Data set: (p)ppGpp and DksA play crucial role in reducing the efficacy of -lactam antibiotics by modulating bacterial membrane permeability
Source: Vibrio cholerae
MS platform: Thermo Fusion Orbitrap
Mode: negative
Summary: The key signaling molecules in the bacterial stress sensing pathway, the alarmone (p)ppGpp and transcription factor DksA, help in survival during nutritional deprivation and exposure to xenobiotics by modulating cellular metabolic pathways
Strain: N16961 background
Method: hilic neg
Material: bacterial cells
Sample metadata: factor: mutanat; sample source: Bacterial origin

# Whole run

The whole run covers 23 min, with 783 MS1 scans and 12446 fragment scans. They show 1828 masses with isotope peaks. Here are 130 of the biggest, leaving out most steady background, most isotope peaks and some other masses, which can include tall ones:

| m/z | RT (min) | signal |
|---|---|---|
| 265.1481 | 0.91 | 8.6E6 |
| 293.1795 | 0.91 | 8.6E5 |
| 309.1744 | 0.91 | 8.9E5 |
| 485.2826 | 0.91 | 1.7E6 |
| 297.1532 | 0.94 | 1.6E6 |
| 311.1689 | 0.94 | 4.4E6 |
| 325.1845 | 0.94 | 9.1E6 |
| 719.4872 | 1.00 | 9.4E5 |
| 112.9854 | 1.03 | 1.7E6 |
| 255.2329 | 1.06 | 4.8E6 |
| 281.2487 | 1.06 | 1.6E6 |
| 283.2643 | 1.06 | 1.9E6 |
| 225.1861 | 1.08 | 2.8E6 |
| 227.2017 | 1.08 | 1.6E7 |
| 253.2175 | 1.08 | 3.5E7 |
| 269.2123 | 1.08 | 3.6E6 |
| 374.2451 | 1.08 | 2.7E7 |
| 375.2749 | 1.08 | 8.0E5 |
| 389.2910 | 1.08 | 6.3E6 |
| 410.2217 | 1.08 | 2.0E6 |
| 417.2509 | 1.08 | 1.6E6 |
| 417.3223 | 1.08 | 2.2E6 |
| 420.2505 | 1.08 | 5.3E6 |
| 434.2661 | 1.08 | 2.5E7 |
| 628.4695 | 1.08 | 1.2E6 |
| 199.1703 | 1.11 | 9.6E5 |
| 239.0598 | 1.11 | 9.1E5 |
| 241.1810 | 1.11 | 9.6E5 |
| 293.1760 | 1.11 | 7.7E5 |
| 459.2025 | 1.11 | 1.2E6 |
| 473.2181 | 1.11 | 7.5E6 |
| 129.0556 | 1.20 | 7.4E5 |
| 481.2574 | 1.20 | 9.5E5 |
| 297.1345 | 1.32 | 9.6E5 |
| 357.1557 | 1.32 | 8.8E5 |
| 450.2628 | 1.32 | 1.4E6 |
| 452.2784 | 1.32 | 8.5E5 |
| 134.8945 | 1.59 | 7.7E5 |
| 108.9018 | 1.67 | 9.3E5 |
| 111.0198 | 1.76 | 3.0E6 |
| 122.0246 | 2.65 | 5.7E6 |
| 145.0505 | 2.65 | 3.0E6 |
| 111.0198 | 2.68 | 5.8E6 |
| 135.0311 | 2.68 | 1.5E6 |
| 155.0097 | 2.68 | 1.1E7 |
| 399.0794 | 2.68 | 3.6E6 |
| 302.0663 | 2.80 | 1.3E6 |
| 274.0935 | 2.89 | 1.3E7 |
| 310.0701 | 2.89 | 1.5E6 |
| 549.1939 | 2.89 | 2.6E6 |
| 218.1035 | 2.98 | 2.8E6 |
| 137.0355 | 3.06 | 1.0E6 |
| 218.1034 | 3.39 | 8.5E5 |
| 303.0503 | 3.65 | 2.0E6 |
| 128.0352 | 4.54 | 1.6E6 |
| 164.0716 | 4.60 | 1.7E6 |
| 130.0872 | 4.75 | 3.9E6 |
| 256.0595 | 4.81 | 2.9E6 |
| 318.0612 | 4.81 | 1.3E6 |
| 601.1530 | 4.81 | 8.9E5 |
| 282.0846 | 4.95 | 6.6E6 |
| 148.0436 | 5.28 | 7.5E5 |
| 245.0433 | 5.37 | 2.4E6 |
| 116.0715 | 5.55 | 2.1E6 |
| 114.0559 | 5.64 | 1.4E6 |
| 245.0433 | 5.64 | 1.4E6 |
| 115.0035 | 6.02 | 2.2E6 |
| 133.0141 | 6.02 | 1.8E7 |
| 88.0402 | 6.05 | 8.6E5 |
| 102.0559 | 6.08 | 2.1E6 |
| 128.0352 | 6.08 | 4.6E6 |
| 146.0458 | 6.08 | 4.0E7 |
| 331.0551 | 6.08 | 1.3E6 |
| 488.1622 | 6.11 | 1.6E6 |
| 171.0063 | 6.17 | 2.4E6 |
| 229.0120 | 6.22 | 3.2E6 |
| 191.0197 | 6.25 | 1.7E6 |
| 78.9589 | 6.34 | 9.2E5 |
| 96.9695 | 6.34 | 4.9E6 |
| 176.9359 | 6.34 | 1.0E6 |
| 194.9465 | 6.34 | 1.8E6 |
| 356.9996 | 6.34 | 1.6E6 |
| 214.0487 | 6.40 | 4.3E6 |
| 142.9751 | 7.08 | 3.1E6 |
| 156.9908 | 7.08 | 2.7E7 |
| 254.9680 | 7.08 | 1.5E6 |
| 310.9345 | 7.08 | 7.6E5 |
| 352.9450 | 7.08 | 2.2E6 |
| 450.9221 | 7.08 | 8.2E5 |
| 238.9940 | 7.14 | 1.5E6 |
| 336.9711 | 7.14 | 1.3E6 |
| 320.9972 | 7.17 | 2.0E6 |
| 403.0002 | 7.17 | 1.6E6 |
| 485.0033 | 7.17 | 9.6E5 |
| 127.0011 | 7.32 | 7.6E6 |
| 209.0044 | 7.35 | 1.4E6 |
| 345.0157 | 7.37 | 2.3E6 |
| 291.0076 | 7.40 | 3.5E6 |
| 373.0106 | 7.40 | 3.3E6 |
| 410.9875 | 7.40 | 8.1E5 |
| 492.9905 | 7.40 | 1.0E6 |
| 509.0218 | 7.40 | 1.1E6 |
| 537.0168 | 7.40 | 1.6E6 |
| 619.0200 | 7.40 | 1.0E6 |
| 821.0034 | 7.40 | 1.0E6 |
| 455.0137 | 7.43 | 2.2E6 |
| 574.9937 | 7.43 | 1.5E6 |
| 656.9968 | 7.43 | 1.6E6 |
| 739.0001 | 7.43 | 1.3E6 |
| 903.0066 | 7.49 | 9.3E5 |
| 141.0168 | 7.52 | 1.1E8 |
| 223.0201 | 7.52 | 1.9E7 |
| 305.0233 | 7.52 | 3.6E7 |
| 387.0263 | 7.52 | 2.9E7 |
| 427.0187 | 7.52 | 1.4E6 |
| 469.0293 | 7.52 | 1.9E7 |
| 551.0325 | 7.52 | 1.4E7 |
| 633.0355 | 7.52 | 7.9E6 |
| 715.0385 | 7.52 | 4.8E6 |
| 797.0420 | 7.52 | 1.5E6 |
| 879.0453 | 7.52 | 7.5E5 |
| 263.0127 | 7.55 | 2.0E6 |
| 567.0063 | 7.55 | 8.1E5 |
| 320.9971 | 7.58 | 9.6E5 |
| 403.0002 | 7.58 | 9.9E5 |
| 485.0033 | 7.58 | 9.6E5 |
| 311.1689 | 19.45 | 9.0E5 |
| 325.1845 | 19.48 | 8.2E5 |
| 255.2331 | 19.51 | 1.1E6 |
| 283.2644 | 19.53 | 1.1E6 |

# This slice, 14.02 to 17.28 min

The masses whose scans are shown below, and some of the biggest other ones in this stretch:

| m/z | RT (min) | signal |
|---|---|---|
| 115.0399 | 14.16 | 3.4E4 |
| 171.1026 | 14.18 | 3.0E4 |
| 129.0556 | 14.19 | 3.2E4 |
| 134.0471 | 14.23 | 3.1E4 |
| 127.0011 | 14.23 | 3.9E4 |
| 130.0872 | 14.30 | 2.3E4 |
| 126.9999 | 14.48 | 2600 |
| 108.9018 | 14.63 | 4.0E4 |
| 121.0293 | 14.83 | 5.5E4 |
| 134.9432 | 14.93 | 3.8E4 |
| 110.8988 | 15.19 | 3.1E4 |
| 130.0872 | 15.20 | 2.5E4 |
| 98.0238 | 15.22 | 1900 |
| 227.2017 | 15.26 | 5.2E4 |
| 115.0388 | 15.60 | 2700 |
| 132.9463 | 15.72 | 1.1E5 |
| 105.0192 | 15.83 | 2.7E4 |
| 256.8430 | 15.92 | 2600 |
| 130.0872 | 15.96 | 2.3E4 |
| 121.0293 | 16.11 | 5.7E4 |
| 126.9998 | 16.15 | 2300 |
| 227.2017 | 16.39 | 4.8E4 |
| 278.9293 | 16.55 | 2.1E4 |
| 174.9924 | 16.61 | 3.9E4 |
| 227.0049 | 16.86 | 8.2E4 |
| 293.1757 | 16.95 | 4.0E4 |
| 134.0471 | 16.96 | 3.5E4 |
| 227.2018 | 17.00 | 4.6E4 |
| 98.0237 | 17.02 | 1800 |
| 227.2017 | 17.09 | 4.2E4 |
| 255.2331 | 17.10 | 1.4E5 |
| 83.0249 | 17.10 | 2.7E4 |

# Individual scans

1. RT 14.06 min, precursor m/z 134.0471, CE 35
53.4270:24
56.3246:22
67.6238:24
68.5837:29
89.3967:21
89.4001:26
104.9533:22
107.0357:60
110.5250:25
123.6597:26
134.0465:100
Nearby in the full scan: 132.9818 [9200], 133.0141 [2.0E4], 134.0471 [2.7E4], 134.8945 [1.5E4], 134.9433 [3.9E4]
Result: Composition C5H4N5-; not identified further. A better scan would help confirm this. Much of the strong signal is not assigned to this ion.

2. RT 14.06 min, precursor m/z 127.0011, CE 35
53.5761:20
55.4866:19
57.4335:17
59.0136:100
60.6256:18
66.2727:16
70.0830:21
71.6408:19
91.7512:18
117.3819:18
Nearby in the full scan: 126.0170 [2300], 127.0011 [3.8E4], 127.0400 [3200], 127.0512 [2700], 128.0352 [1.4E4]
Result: Composition C3H4NaO4-; not identified further. Another ion of the same compound would help confirm this. Much of the strong signal is not assigned to this ion.

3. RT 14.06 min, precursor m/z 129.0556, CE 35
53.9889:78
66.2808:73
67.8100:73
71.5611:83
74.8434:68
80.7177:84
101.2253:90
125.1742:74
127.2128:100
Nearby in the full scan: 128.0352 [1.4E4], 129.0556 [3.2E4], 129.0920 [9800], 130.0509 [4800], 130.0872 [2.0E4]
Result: Ion formula probably C6H9O3-. A better scan would help confirm this. Much of the strong signal is not assigned to this ion.

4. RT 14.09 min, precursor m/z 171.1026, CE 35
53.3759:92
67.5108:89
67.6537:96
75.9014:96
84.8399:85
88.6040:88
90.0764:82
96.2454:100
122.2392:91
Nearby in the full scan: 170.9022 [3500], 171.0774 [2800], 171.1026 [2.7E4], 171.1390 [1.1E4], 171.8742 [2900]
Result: Ion formula probably C9H15O3-. A better scan would help confirm this. Much of the strong signal is not assigned to this ion. The spectrum may be mixed.

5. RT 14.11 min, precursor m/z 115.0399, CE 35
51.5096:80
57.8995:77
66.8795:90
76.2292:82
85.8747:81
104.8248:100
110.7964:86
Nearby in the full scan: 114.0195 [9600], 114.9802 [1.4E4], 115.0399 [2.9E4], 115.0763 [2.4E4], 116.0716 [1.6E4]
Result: Composition C5H7O3-; not identified further. A better scan would help confirm this. Much of the strong signal is not assigned to this ion. The spectrum may be mixed.

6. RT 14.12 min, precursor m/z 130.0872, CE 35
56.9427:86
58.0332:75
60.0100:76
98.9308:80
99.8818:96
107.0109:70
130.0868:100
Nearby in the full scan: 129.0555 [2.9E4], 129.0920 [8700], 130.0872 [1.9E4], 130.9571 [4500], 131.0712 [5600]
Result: Ion formula probably C6H12NO2-. A better scan would help confirm this. Much of the strong signal is not assigned to this ion.

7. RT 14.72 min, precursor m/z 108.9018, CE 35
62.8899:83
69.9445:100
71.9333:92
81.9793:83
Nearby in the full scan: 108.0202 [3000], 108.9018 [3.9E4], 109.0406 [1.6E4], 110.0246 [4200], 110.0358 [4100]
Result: Likely inorganic or metal-containing ion.

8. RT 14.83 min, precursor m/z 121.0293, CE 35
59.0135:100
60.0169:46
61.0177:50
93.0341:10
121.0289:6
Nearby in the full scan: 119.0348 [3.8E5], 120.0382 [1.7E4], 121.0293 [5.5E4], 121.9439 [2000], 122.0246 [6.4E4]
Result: Ion C7H5O2-, likely [M-H]- of C7H6O2; structure open.

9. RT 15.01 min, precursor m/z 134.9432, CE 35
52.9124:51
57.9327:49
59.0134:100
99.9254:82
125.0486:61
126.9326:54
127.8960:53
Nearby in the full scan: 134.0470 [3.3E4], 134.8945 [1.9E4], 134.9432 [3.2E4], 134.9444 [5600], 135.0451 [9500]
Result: Likely inorganic or metal-containing ion. The spectrum may be mixed.

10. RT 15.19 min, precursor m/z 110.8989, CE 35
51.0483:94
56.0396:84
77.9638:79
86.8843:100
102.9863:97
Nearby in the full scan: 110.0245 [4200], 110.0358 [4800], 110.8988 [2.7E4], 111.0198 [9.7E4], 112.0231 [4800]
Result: Likely inorganic or metal-containing ion. The spectrum may be mixed.

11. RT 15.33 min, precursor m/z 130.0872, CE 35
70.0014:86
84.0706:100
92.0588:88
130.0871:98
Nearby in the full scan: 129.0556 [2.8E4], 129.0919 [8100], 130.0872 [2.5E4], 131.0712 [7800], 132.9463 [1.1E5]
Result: Ion formula probably C6H12NO2-. A better scan would help confirm this. Much of the strong signal is not assigned to this ion.

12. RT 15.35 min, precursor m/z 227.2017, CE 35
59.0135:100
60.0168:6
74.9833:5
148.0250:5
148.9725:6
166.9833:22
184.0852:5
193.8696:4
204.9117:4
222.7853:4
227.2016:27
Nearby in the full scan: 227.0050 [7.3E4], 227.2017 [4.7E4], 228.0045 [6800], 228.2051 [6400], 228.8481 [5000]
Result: Composition C14H27O2-; not identified further. A better scan would help confirm this. The spectrum may be mixed.
Assigned peaks: m/z 59.0135 C2H3O2- | m/z 227.2016 precursor

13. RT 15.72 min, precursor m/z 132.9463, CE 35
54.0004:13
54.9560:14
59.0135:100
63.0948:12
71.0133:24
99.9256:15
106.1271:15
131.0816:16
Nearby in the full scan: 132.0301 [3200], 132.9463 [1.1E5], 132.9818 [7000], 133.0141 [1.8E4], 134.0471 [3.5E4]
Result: Formula: undetermined. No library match.

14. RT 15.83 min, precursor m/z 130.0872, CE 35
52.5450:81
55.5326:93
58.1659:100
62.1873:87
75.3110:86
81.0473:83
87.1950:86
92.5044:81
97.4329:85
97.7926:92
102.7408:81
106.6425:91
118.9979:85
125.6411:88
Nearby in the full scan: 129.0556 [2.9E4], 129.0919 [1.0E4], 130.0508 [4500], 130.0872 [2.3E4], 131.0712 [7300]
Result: Ion formula probably C6H12NO2-. A better scan would help confirm this. Much of the strong signal is not assigned to this ion.

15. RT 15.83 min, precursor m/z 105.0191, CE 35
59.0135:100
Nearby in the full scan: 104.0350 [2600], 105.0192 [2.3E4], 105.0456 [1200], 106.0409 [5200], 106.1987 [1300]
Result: Composition C3H5O4-; not identified further. A better scan would help confirm this.
Assigned peaks: m/z 59.0135 C2H3O2- (CH2O2 lost)

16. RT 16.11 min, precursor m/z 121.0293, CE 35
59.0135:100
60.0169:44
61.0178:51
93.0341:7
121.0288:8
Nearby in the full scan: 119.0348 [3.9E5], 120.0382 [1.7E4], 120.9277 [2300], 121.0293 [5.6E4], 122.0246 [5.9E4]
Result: Ion C7H5O2-, likely [M-H]- of C7H6O2; structure open.

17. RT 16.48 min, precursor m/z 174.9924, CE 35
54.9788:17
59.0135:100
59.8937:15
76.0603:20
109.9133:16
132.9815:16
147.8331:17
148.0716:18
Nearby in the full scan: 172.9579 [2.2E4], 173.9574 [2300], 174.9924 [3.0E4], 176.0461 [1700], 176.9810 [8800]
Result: Precursor loses C2H2O to 132.9815. Formula: undetermined. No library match.

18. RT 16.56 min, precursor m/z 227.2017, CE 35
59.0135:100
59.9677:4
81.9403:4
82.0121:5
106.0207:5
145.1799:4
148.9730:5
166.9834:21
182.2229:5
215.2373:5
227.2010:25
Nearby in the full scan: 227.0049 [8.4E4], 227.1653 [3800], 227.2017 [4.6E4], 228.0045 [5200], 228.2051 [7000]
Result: Composition C14H27O2-; not identified further. A better scan would help confirm this. The spectrum may be mixed.
Assigned peaks: m/z 59.0135 C2H3O2- | m/z 227.2010 precursor

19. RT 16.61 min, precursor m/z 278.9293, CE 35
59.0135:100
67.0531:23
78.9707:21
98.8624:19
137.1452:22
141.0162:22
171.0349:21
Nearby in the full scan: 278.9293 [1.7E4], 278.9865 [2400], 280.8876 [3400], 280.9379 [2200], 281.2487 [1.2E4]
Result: Probably not a sample metabolite as such: salt cluster ion, C4H6O8ClNaK-. A better scan would help confirm this.

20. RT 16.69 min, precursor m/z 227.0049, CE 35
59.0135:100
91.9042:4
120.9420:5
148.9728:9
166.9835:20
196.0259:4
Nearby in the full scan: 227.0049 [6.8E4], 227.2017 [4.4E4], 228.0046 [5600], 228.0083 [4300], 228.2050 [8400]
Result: Precursor loses C2H4O2 to 166.9835. Formula candidates: C6H11O5S2-, score 0.70. The first would be C6H12O5S2 as [M-H]-. Under C6H11O5S2-: assigned ions: 166.9835 C4H7O3S2-, 148.9728 C4H5O2S2-, 120.9420 C2HO2S2-, 59.0135 C2H3O2-. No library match.

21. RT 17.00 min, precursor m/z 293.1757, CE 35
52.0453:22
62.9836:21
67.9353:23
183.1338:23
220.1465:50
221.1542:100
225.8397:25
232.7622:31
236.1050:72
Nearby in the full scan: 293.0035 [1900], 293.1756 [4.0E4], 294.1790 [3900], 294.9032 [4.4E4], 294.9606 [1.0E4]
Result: Composition C17H25O4-; not identified further.
Assigned peaks: m/z 220.1465 C14H20O2-• | m/z 221.1542 C14H21O2- (C3H4O2 lost) | m/z 236.1050 C13H16O4-•

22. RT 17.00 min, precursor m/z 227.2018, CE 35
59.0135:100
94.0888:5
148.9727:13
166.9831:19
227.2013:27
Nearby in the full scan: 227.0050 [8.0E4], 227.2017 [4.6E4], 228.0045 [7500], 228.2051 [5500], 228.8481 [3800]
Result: Composition C14H27O2-; not identified further.
Assigned peaks: m/z 59.0135 C2H3O2- | m/z 227.2013 precursor

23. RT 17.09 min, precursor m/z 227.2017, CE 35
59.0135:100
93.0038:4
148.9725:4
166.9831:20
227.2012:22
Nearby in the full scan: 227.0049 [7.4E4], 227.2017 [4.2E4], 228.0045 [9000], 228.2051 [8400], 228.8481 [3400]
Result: Composition C14H27O2-; not identified further. Class: Fatty Acyls.
Assigned peaks: m/z 59.0135 C2H3O2- | m/z 227.2012 precursor

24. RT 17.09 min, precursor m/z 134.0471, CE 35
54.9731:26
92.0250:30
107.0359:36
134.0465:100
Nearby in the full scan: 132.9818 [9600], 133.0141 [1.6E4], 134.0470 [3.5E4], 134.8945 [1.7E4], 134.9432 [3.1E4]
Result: Composition C5H4N5-; not identified further.
Assigned peaks: m/z 92.0250 C4H2N3- (CH2N2 lost) | m/z 107.0359 C4H3N4- (HCN lost) | m/z 134.0465 precursor

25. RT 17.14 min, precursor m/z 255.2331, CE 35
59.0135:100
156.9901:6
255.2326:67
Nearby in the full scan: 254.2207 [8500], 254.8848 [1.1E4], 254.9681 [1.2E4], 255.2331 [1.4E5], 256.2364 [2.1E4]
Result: Composition C16H31O2-; not identified further.
Possible structures for C16H32O2 [M-H]- (probability): Tetradecyl acetate, CCCCCCCCCCCCCCOC(C)=O 15% | tetradecan-2-yl acetate, CCCCCCCCCCCCC(C)OC(C)=O 5% | tetradecan-5-yl acetate, CCCCCCCCCC(CCCC)OC(C)=O 3% | tetradecan-6-yl acetate, CCCCCCCCC(CCCCC)OC(C)=O 3% | none of these 74%
Assigned peaks: m/z 59.0135 C2H3O2- | m/z 255.2326 precursor

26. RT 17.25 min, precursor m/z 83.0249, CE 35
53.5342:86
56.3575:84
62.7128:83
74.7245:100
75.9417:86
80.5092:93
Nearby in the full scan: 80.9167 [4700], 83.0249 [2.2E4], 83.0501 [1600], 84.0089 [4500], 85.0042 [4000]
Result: Ion formula probably C3H3N2O-. A better scan would help confirm this. Much of the strong signal is not assigned to this ion.

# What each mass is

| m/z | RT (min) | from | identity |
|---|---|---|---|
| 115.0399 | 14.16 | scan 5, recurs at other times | probably C5H7O3- (the spectrum may be mixed) (perhaps background, or a peak's tail) |
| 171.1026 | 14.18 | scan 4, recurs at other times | tentatively C9H15O3- (the spectrum may be mixed) (perhaps background, or a peak's tail) |
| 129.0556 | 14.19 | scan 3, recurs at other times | tentatively C6H9O3- (the spectrum may be mixed) (perhaps background, or a peak's tail) |
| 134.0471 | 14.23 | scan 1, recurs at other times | probably C5H4N5- (the spectrum may be mixed) (perhaps background, or a peak's tail) |
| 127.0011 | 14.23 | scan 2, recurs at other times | probably C3H4NaO4- (the spectrum may be mixed) (perhaps background, or a peak's tail) |
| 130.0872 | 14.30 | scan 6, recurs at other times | tentatively C6H12NO2- (the spectrum may be mixed) (perhaps background, or a peak's tail) |
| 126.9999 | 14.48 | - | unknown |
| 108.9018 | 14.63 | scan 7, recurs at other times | probably an inorganic or metal-containing ion (perhaps background, or a peak's tail) |
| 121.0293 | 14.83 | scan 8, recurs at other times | probably C7H6O2 [M-H]- (perhaps background, or a peak's tail) |
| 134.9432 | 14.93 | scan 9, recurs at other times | probably an inorganic or metal-containing ion (perhaps background, or a peak's tail) |
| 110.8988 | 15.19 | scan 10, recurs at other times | probably an inorganic or metal-containing ion (perhaps background, or a peak's tail) |
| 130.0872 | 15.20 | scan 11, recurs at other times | tentatively C6H12NO2- (the spectrum may be mixed) (perhaps background, or a peak's tail) |
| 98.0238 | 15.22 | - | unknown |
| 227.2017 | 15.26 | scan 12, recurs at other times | probably C14H27O2- (the spectrum may be mixed) (perhaps background, or a peak's tail) |
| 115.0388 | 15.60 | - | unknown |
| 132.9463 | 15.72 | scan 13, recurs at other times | unknown (perhaps background, or a peak's tail) |
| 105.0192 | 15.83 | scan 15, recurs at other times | probably C3H5O4- (perhaps background, or a peak's tail) |
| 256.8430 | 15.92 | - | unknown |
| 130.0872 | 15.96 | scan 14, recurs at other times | tentatively C6H12NO2- (the spectrum may be mixed) (perhaps background, or a peak's tail) |
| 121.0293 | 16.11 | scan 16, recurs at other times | probably C7H6O2 [M-H]- (perhaps background, or a peak's tail) |
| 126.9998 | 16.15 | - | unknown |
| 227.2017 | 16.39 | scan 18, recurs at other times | probably C14H27O2- (the spectrum may be mixed) (perhaps background, or a peak's tail) |
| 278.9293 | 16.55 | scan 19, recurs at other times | probably a salt cluster ion (perhaps background, or a peak's tail) |
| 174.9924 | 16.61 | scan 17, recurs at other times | unknown (perhaps background, or a peak's tail) |
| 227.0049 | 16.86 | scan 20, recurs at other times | unknown (perhaps background, or a peak's tail) |
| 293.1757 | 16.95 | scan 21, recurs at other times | C17H25O4- (perhaps background, or a peak's tail) |
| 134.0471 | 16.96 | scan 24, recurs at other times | C5H4N5- (perhaps background, or a peak's tail) |
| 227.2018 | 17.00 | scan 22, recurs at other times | C14H27O2- (perhaps background, or a peak's tail) |
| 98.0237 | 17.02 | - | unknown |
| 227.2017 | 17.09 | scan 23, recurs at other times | C14H27O2- (perhaps background, or a peak's tail) |
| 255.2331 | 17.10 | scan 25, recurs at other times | C16H31O2- (perhaps background, or a peak's tail) |
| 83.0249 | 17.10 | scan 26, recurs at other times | tentatively C3H3N2O- (the spectrum may be mixed) (perhaps background, or a peak's tail) |